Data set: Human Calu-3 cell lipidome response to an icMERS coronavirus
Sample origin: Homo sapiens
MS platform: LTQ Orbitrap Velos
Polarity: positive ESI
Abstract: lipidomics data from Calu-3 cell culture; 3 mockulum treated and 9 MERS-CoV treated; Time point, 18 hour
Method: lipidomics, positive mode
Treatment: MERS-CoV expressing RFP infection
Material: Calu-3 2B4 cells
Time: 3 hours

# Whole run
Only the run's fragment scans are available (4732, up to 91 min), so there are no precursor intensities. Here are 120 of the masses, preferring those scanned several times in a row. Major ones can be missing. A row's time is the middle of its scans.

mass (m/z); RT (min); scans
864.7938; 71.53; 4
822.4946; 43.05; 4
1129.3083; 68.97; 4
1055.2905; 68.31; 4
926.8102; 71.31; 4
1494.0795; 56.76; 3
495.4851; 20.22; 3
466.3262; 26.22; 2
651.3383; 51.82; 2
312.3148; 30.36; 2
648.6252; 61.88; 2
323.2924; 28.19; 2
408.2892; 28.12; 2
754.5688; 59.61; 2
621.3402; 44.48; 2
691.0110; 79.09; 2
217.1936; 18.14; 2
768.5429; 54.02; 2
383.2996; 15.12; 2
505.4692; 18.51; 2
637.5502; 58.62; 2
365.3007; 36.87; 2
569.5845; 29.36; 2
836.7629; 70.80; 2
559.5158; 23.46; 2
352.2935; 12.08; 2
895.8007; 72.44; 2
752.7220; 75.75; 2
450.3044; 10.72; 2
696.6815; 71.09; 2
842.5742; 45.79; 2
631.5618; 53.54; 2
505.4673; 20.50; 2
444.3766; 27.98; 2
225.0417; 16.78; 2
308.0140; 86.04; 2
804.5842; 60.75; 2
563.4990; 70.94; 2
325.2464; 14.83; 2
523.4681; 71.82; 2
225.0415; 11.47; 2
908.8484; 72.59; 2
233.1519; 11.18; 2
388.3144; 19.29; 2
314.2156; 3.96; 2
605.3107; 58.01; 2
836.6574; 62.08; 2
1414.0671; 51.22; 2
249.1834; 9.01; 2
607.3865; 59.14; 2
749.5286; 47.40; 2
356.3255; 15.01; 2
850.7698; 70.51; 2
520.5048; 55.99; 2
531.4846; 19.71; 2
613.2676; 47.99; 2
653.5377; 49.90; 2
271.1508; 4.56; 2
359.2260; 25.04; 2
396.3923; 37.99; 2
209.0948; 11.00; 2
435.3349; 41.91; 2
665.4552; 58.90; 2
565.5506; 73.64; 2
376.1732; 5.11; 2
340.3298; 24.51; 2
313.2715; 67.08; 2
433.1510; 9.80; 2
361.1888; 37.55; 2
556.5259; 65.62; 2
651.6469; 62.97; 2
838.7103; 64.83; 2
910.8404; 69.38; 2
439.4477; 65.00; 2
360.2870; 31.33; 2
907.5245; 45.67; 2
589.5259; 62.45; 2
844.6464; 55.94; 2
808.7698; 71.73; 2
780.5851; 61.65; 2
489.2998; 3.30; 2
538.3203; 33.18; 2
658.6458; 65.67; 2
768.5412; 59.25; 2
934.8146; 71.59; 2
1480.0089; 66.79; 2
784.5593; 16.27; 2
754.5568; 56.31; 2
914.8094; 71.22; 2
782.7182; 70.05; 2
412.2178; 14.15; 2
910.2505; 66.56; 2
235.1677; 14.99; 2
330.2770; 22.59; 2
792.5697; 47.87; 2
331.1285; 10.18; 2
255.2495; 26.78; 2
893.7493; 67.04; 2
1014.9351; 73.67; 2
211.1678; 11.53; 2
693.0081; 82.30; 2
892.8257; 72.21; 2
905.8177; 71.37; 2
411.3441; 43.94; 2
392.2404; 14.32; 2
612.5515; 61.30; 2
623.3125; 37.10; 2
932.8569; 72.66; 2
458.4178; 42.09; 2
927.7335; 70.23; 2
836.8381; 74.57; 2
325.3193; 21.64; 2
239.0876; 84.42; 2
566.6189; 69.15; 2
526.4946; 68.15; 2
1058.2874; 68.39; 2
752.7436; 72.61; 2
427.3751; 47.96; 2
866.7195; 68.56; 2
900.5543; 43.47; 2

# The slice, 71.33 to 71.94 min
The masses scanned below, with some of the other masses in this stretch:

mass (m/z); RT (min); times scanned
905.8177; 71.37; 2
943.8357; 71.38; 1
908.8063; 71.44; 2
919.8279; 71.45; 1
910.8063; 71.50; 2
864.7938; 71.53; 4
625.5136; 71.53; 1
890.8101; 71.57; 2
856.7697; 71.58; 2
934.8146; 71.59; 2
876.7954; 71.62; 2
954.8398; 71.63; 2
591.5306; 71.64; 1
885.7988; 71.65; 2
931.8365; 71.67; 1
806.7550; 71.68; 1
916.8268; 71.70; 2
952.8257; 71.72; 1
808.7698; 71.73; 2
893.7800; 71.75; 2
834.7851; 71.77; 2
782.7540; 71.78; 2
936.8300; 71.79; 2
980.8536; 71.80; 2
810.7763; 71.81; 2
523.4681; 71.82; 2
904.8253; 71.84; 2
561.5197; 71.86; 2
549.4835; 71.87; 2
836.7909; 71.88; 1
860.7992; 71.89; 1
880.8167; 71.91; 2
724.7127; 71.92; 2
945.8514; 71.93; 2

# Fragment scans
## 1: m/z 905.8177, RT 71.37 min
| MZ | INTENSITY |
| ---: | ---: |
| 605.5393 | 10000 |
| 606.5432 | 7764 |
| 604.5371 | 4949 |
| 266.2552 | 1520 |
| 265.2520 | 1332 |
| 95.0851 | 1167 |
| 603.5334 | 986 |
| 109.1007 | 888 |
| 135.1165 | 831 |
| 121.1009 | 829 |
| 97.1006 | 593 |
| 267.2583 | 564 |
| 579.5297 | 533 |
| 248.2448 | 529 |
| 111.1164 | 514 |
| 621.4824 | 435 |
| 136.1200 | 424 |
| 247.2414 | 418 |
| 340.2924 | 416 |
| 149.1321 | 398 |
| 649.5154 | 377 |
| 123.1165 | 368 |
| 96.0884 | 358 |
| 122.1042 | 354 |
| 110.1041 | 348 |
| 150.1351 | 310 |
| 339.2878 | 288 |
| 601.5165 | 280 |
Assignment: Fragments with one fitting formula: 135.1165 C10H15+, 121.1009 C9H13+, 111.1164 C8H15+, 109.1007 C8H13+, 97.1006 C7H13+, 95.0851 C7H11+.

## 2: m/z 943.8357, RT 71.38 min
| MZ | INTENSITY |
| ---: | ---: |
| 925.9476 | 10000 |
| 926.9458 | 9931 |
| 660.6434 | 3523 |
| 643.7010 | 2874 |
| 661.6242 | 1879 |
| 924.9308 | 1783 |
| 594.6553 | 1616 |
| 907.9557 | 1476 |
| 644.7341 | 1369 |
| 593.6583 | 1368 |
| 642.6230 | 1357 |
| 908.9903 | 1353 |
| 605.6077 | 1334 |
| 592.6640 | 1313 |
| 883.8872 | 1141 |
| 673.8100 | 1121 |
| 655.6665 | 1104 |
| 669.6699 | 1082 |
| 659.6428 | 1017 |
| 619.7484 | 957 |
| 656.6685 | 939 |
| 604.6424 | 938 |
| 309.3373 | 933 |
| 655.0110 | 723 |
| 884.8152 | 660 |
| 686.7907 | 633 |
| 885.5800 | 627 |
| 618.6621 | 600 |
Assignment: Composition C59H111N2O6+; not identified further. This ion alone may not settle the call.

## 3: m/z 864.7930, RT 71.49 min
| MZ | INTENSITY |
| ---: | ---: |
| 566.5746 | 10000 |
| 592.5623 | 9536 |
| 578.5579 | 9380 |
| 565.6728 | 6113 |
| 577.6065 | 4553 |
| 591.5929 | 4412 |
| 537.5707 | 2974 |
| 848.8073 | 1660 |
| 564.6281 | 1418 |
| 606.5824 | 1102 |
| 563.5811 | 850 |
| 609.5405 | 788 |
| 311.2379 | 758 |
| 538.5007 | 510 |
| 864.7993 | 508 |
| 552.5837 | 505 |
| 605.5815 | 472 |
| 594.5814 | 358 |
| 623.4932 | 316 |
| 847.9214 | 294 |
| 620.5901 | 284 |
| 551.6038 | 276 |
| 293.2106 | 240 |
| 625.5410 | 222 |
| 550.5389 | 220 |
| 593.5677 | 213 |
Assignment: Best ion formula, uncertain: C54H106NO6+. A better scan would help confirm this.

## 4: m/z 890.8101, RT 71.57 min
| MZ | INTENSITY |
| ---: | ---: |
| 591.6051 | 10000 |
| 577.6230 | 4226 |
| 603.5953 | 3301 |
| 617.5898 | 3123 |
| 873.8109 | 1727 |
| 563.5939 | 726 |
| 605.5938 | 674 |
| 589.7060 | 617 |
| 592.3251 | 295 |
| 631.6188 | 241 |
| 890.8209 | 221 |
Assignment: Best ion formula, uncertain: C56H108NO6+. A better scan would help confirm this. Estimated probability 0.78.
Peak formulas, by exact mass: 890.8209: C56H108NO6+ (precursor); 873.8109: C56H107NO5+•; 591.6051: C40H79O2+

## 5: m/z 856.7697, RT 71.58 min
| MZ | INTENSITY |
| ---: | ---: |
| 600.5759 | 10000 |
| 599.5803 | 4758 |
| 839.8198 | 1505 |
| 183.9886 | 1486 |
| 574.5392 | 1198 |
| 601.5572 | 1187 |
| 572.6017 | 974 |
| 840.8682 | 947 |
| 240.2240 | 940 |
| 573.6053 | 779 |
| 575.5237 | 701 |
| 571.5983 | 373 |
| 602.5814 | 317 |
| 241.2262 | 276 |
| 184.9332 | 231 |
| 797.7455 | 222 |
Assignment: Best ion formula, uncertain: C55H102NO5+. A better scan would help confirm this.

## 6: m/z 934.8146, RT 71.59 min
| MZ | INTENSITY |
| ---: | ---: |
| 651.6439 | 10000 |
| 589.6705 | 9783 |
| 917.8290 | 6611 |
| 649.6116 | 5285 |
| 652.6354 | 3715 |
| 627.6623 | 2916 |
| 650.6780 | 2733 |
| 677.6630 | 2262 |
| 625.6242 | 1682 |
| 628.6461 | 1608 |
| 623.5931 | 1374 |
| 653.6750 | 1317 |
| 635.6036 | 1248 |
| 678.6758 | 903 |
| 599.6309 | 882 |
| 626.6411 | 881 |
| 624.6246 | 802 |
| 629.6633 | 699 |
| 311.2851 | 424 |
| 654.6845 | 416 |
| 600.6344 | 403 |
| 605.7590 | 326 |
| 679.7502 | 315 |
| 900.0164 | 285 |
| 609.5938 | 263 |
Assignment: Best ion formula, uncertain: C61H108NO5+. A better scan would help confirm this.

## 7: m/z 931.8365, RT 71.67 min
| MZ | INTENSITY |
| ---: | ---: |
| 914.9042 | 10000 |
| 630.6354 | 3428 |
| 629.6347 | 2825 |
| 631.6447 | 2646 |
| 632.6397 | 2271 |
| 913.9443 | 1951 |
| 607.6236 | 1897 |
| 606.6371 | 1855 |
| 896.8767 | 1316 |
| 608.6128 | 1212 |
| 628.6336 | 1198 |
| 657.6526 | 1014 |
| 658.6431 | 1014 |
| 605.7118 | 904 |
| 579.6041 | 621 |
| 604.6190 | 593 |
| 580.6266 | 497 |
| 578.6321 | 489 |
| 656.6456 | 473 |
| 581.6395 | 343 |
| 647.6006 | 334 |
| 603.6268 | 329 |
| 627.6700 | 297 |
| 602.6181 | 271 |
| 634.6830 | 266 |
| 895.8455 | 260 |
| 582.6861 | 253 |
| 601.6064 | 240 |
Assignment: Best ion formula, uncertain: C58H111N2O6+. This ion alone may not settle the call.

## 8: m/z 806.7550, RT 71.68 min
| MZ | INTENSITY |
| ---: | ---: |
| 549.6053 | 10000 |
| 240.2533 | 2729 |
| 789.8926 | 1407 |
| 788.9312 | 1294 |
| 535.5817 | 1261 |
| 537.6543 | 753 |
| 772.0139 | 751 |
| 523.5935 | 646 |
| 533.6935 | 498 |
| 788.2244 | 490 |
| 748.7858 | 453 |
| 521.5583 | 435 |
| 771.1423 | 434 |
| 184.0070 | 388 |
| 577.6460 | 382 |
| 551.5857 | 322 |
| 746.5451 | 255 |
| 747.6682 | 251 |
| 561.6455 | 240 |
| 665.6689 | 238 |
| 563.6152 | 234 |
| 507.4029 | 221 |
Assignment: Best ion formula, uncertain: C51H100NO5+. A better scan would help confirm this.

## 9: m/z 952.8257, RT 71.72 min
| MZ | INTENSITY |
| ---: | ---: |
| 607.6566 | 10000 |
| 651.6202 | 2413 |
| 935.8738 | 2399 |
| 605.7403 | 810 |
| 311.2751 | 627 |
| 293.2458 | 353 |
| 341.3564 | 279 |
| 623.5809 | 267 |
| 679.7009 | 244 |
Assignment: Best ion formula, uncertain: C61H110NO6+.

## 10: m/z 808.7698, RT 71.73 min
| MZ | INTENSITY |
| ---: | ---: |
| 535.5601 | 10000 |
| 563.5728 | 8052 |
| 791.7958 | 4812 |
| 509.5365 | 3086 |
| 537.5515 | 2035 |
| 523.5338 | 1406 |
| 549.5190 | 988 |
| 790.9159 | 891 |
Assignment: Best ion formula, uncertain: C51H102NO5+. Much of the strong signal is not assigned to this ion.

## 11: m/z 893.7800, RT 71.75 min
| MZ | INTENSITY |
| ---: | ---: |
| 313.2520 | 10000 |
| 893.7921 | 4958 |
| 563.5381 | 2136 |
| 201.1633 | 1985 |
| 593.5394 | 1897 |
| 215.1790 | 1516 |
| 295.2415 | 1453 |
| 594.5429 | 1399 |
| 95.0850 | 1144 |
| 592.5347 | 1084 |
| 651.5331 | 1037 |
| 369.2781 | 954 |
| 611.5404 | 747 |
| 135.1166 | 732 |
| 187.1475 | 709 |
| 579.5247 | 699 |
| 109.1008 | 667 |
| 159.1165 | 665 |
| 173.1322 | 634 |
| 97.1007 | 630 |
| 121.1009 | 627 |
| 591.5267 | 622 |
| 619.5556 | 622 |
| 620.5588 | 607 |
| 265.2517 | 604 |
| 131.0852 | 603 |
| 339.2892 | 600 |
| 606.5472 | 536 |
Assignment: Fragments with one fitting formula: 173.1322 C13H17+, 159.1165 C12H15+, 135.1166 C10H15+, 131.0852 C10H11+, 121.1009 C9H13+, 109.1008 C8H13+, 97.1007 C7H13+, 95.0850 C7H11+.

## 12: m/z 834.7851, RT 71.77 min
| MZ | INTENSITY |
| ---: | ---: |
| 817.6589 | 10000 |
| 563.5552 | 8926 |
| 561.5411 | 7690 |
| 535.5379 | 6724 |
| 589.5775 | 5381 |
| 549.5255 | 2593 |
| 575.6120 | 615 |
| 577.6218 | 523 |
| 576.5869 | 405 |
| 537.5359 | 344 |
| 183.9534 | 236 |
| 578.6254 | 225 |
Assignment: Best ion formula, uncertain: C53H104NO5+. Much of the strong signal is not assigned to this ion.

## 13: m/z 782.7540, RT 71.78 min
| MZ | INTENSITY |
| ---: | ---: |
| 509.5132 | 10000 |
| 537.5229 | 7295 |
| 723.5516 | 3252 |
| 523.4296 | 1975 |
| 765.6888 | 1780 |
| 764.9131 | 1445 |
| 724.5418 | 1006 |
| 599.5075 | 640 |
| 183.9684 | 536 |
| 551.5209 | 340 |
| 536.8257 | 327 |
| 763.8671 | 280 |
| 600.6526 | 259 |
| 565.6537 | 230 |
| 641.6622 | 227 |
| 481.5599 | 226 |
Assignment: Best ion formula, uncertain: C49H100NO5+. Estimated probability 0.65.
Peak formulas, by exact mass: 537.5229: C35H69O3+

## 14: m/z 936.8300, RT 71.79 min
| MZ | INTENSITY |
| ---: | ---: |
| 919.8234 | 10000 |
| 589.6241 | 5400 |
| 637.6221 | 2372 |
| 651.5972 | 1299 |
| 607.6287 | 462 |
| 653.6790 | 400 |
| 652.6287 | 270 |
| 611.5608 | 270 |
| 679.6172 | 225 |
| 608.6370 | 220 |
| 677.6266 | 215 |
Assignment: Best ion formula, uncertain: C61H110NO5+. A better scan would help confirm this.

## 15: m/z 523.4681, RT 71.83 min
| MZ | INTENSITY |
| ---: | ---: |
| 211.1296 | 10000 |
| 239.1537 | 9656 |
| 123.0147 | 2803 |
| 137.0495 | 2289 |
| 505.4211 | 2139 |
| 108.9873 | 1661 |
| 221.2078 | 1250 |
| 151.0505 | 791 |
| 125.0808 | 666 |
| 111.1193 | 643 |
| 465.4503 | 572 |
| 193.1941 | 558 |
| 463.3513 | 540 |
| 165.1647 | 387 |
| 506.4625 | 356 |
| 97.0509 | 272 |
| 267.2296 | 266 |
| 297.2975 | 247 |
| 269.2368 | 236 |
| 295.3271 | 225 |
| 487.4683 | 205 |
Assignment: Composition C33H63O4+; not identified further. A better scan would help confirm this.

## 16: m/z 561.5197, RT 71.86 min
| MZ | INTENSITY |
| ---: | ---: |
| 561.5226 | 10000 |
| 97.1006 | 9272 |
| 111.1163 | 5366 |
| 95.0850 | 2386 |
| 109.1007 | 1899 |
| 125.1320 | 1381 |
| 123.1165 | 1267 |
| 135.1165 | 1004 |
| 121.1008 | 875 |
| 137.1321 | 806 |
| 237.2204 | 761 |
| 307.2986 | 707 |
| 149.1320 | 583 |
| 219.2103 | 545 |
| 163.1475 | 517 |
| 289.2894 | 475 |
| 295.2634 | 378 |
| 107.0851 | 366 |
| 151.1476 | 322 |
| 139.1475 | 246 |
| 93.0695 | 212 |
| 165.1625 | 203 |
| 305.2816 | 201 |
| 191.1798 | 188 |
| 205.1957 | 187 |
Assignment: Ranked ion formulas (unconfirmed): C37H69O3+, score 0.87. Under C37H69O3+: assigned ions: 307.2986 C21H39O+, 295.2634 C19H35O2+, 237.2204 C16H29O+, 219.2103 C16H27+, 163.1475 C12H19+, 149.1320 C11H17+, 137.1321 C10H17+, 135.1165 C10H15+, 125.1320 C9H17+, 123.1165 C9H15+, 121.1008 C9H13+, 111.1163 C8H15+, 109.1007 C8H13+, 97.1006 C7H13+, 95.0850 C7H11+.

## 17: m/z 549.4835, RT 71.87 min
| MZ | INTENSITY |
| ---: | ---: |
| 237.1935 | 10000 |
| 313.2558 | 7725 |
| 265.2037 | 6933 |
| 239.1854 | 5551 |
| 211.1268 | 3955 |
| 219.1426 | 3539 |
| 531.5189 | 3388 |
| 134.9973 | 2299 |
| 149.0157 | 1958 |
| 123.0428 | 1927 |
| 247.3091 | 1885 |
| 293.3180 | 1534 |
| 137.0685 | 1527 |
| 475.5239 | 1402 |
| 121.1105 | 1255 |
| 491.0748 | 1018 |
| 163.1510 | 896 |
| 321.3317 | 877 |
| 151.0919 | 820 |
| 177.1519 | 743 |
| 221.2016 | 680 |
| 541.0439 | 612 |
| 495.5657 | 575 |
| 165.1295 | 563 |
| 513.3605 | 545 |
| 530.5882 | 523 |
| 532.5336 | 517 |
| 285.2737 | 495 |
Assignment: Composition C35H65O4+; not identified further. A better scan would help confirm this. Much of the strong signal is not assigned to this ion.

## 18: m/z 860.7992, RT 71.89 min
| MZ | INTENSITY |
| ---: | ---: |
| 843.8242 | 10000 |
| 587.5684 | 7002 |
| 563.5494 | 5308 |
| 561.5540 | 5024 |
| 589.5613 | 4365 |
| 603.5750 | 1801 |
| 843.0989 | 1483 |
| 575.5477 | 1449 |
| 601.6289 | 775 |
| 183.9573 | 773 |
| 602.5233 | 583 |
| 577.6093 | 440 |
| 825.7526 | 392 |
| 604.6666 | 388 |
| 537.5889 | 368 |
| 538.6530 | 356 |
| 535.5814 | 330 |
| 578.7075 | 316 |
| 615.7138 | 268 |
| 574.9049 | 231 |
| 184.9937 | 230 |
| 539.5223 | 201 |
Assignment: Best ion formula, uncertain: C55H106NO5+. A better scan would help confirm this.

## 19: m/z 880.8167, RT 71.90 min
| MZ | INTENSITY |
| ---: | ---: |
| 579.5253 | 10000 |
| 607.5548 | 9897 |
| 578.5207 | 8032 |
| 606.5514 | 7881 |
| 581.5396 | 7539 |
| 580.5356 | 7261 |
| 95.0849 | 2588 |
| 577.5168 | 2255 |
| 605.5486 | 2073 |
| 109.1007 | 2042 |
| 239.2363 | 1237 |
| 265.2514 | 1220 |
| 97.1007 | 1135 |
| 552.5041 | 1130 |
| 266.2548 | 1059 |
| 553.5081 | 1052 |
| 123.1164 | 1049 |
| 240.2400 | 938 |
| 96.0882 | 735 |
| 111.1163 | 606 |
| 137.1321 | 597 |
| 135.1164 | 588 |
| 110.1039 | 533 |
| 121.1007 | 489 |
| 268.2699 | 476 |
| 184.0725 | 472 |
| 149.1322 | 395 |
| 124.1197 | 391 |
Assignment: Best ion formula, uncertain: C55H108NO6+. The selected precursor is its M+2 isotope peak.

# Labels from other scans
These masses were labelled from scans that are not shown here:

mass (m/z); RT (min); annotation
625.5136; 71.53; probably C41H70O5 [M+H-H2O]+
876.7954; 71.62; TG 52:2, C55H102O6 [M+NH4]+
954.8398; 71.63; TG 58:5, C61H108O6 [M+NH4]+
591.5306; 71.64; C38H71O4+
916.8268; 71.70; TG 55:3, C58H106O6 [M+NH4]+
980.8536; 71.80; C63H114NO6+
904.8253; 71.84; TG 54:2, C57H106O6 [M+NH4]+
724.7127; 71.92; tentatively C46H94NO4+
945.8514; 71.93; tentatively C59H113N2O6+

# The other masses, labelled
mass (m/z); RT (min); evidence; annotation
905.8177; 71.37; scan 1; no label
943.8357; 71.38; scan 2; probably C59H111N2O6+
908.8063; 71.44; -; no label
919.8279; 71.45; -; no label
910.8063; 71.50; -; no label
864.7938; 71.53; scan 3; tentatively C54H106NO6+
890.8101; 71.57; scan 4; tentatively C56H108NO6+
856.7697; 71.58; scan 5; tentatively C55H102NO5+
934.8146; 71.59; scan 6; tentatively C61H108NO5+
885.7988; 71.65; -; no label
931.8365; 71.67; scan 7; tentatively C58H111N2O6+
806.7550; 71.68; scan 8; tentatively C51H100NO5+
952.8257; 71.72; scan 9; tentatively C61H110NO6+
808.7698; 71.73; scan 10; tentatively C51H102NO5+ (the spectrum may be mixed)
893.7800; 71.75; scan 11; no label
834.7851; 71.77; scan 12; tentatively C53H104NO5+ (the spectrum may be mixed)
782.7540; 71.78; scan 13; tentatively C49H100NO5+
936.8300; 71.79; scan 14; tentatively C61H110NO5+
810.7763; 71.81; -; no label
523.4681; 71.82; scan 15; probably C33H63O4+
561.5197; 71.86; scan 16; no label
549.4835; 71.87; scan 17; probably C35H65O4+ (the spectrum may be mixed)
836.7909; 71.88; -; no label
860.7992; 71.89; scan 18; tentatively C55H106NO5+
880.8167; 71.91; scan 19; perhaps an isotope peak of C55H108NO6+